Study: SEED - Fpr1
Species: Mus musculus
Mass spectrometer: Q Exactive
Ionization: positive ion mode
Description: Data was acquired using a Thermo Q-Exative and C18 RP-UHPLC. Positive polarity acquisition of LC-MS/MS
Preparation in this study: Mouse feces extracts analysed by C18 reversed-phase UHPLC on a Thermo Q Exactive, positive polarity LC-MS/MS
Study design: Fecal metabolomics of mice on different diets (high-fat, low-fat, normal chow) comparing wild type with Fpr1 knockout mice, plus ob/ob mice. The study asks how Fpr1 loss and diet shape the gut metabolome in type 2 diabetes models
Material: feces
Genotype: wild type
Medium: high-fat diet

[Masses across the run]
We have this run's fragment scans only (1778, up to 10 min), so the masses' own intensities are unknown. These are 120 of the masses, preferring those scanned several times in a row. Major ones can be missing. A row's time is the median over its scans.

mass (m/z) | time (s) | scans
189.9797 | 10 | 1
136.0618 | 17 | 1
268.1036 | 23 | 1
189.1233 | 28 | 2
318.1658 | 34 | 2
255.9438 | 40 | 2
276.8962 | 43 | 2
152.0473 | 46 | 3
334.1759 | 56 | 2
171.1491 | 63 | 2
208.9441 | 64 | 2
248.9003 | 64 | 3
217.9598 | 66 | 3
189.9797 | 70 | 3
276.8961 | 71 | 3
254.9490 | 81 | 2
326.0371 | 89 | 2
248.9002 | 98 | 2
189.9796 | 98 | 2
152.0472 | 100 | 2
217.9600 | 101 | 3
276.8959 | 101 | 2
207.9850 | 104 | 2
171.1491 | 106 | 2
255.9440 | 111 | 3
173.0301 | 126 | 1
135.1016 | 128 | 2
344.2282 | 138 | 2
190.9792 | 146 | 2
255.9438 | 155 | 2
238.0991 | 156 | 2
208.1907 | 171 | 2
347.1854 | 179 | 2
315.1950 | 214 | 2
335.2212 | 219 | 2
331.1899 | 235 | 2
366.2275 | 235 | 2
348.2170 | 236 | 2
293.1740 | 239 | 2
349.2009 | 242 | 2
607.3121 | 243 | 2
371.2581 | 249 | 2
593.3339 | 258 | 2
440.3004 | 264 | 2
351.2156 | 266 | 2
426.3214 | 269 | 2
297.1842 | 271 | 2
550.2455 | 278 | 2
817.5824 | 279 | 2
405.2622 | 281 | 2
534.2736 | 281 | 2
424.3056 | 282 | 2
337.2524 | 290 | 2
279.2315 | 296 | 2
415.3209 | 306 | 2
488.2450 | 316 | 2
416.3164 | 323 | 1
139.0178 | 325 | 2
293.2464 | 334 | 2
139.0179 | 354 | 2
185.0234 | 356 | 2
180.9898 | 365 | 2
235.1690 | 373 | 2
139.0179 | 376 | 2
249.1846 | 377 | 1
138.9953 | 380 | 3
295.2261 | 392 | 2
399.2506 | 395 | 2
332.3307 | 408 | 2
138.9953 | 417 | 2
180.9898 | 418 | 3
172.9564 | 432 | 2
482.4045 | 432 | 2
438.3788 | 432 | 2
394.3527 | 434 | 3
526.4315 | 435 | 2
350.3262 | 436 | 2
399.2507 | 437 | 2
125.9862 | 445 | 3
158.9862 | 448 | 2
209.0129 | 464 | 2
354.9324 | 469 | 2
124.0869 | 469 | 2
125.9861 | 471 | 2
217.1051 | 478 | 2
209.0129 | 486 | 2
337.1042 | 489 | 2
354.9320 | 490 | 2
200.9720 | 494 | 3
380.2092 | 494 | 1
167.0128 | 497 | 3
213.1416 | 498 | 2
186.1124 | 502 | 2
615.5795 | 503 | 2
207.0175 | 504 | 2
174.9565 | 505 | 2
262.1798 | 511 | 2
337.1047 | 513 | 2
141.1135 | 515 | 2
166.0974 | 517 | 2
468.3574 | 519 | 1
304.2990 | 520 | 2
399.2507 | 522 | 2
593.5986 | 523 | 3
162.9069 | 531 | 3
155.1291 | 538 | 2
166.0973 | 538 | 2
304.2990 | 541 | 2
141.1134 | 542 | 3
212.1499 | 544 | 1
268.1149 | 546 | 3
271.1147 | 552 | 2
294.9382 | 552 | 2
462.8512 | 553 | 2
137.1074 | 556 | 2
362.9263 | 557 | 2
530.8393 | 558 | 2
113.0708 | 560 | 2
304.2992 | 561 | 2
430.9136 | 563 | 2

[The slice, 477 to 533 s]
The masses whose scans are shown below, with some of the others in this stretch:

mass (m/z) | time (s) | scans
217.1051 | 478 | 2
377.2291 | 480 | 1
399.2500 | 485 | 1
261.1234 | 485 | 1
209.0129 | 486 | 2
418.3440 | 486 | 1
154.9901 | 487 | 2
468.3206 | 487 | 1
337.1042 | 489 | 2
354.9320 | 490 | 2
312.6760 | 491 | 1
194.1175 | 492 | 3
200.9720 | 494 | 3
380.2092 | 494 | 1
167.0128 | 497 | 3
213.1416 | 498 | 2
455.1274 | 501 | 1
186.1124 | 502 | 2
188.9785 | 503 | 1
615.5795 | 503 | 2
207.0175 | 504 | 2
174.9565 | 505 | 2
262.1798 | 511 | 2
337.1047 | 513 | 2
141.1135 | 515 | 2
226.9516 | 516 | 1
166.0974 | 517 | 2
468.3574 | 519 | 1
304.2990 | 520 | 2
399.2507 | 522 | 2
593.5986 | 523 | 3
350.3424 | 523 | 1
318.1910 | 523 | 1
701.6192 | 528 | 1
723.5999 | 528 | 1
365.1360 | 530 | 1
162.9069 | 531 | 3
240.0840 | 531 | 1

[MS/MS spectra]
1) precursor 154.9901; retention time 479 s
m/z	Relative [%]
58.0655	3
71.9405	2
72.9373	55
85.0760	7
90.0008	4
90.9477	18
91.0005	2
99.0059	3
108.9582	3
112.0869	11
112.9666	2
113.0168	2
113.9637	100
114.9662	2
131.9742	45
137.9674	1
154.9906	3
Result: Reads as inorganic or metal-containing ion. Confidence 0.80.

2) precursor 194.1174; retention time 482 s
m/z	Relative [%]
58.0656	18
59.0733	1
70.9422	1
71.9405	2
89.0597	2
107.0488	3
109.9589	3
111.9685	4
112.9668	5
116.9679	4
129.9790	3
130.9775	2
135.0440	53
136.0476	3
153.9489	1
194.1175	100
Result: Tentative composition C11H16NO2+. A better scan would help confirm this. Confidence 0.86.
Candidates for C11H16NO2 [M]+, with the chance of each: (4-carboxyphenyl)methyl-trimethylazanium, C[N+](C)(C)Cc1ccc(C(=O)O)cc1 (21%); (3-carboxyphenyl)methyl-trimethylazanium, C[N+](C)(C)Cc1cccc(C(=O)O)c1 (3%); other (76%)
Fragment ions: 194.1175: precursor; 135.0440: C8H7O2+; 107.0488: C7H7O+; 58.0656: C3H8N+

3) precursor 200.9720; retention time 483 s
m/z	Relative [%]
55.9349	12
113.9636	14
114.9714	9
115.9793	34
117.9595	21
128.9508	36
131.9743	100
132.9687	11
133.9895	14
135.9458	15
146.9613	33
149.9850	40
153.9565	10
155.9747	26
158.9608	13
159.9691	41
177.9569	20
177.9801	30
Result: Likely iron adduct ion: FeC5H7NO4+. Confidence 0.97.

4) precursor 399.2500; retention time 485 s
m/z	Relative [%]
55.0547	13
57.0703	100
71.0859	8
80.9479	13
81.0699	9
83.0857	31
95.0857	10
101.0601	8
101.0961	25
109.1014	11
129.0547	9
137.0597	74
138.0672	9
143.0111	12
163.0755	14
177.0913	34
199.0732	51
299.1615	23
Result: [M+H]+ of C18H39O7P, probably Tri(butoxyethyl)phosphate, CCCCOCCOP(=O)(OCCOCCCC)OCCOCCCC. Confidence 0.89. Likely class: Organic phosphoric acids and derivatives. A better scan would help confirm this.
Candidates for C18H39O7P [M+H]+, with the chance of each: Tri(butoxyethyl)phosphate, CCCCOCCOP(=O)(OCCOCCCC)OCCOCCCC (89%); other (11%)
Fragment ions: 299.1615: C12H28O6P+ (piece *OP(=O)(OCCOCCCC)OCCOCCCC); 199.0732: C6H16O5P+; 177.0913: C11H13O2+; 163.0755: C10H11O2+; 143.0111: C2H8O5P+; 137.0597: C8H9O2+; 129.0547: C6H9O3+; 109.1014: C8H13+; 101.0961: C6H13O+ (piece *CCOCCCC); 101.0601: C5H9O2+; 95.0857: C7H11+; 83.0857: C6H11+; 81.0699: C6H9+; 71.0859: C5H11+; 57.0703: C4H9+ (piece *CCCC); 55.0547: C4H7+

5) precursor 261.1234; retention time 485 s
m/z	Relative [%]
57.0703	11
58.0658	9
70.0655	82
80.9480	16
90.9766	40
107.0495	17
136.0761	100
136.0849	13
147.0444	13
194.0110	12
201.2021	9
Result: Low-mass fragments fit 136.0761 C8H10NO+, 107.0495 C7H7O+, 70.0655 C4H8N+, 57.0703 C4H9+. No confident formula. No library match.

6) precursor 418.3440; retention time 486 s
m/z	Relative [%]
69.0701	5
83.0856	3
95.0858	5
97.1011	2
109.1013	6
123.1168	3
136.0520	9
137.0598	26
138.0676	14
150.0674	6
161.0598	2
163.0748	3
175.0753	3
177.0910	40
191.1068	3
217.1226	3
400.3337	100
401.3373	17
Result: Neutral losses: H2O to 400.3337. Candidate ion formulas, none certain: C25H44N3O2+ 0.58. The first would be C25H43N3O2 as [M+H]+. If C25H44N3O2+: assigned ions: 400.3337 C25H42N3O+, 177.0910 C11H13O2+, 137.0598 C8H9O2+, 109.1013 C8H13+, 95.0858 C7H11+, 69.0701 C5H9+. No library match.

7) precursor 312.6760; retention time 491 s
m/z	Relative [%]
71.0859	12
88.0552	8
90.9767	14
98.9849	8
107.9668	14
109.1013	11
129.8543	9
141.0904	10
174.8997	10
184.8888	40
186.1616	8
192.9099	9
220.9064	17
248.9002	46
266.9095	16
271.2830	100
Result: Reads as inorganic or metal-containing ion. Confidence 0.65.

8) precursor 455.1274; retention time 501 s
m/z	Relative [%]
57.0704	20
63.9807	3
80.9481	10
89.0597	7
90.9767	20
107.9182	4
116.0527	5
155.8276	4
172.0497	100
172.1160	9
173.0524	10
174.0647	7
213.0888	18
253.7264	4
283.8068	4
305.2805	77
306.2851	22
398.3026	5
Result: Low-mass fragments fit 89.0597 C4H9O2+, 57.0704 C4H9+. No confident formula. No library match.

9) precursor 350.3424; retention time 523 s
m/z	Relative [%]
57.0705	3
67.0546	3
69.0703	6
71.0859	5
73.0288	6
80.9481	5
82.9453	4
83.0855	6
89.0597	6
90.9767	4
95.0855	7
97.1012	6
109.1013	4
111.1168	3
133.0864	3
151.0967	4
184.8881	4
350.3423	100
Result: Tentative composition C23H44NO+. A better scan would help confirm this. Confidence 0.80.
Fragment ions: 350.3423: precursor; 111.1168: C8H15+; 109.1013: C8H13+; 97.1012: C7H13+; 95.0855: C7H11+; 83.0855: C6H11+; 71.0859: C5H11+; 69.0703: C5H9+; 67.0546: C5H7+; 57.0705: C4H9+

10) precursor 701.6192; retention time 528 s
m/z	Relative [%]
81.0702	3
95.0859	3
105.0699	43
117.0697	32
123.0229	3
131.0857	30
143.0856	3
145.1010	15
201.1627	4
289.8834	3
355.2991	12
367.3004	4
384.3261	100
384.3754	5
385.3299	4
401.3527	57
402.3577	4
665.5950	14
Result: Tentatively CCCCCCC(O)CCCCCCCCCCC(=O)NCc1cccc(CNC(=O)CCCCCCCCCCC(O)CCCCCC)c1 or a related isomer (C44H80N2O4, [M+H]+). Confidence 0.52. Likely class: Fatty Acyls.
Fragment ions: 401.3527: C26H45N2O+; 384.3261: C26H42NO+; 355.2991: C25H39O+; 145.1010: C11H13+; 131.0857: C10H11+; 117.0697: C9H9+; 105.0699: C8H9+

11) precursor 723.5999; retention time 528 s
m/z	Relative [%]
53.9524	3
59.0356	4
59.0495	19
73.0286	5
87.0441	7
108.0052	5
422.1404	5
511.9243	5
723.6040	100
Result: Appears at about the same time as scan 10, and the two masses fit one molecule, C44H80N2O4, as [M+H]+ there and [M+Na]+ here. Going by this scan only: Low-mass fragments fit 87.0441 C4H7O2+, 73.0286 C3H5O2+, 59.0495 C3H7O+. No confident formula. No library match.

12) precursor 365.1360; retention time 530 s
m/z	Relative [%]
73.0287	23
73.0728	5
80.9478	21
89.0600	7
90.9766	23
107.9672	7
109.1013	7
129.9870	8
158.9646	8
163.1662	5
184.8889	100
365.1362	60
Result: Low-mass fragments fit 109.1013 C8H13+, 89.0600 C4H9O2+, 73.0287 C3H5O2+. No confident formula. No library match.

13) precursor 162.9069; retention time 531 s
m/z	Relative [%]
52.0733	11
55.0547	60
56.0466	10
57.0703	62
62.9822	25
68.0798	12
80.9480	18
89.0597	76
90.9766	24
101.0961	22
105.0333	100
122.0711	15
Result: Reads as inorganic or metal-containing ion. A better scan would help confirm this. Confidence 0.78.

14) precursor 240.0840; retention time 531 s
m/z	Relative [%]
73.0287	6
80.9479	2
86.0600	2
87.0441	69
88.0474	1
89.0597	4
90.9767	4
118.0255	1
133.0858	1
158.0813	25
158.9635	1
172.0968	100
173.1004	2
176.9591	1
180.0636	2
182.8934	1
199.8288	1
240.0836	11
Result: Tentative composition C9H15NNaO5+. This ion alone may not settle the call. Confidence 0.85.
Fragment ions: 240.0836: precursor; 172.0968: C8H14NO3+; 158.0813: C7H12NO3+; 87.0441: C4H7O2+; 73.0287: C3H5O2+

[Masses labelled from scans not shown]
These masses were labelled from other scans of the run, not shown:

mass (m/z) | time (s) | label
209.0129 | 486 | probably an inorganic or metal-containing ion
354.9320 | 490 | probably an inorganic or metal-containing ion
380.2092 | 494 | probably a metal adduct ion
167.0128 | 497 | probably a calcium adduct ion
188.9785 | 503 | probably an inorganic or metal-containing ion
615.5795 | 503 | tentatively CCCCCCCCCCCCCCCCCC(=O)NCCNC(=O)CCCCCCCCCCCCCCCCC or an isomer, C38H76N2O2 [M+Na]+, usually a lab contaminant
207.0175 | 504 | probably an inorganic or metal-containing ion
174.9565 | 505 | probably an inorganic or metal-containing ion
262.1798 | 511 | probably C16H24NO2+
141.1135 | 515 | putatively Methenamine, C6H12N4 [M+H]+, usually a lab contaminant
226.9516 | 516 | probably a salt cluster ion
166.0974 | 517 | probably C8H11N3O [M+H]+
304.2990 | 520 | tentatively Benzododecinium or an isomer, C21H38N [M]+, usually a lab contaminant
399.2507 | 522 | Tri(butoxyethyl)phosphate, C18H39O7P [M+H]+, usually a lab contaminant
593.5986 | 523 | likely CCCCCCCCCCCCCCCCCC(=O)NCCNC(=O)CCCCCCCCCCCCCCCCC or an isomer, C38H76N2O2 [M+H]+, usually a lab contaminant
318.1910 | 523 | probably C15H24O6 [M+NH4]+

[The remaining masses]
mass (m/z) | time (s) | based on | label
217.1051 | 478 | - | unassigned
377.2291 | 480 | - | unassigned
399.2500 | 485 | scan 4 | likely Tri(butoxyethyl)phosphate, C18H39O7P [M+H]+, usually a lab contaminant
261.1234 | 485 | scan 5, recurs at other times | unassigned (perhaps background, or a peak's tail)
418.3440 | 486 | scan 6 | unassigned
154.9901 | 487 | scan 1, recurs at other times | probably an inorganic or metal-containing ion (perhaps background, or a peak's tail)
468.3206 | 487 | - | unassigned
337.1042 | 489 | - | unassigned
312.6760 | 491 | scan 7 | probably an inorganic or metal-containing ion
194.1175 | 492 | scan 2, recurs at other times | tentatively C11H16NO2+ (perhaps background, or a peak's tail)
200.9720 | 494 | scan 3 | probably an iron adduct ion
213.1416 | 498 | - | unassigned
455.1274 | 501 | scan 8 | unassigned
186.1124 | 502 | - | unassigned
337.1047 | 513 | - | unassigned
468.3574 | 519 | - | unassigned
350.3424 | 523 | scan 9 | tentatively C23H44NO+
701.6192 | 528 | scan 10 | tentatively CCCCCCC(O)CCCCCCCCCCC(=O)NCc1cccc(CNC(=O)CCCCCCCCCCC(O)CCCCCC)c1 or an isomer, C44H80N2O4 [M+H]+, usually a lab contaminant
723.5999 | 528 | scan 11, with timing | probably [M+Na]+ of the molecule that gives 701.6192 (C44H80N2O4), usually a lab contaminant
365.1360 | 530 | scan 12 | unassigned
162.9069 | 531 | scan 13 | probably an inorganic or metal-containing ion
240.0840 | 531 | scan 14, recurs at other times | tentatively C9H15NNaO5+ (perhaps background, or a peak's tail)

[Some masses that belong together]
- At 528 s, 2 masses probably come from one molecule, tentatively CCCCCCC(O)CCCCCCCCCCC(=O)NCc1cccc(CNC(=O)CCCCCCCCCCC(O)CCCCCC)c1 or an isomer (C44H80N2O4), usually a lab contaminant: 701.6192 [M+H]+ and 723.5999 [M+Na]+.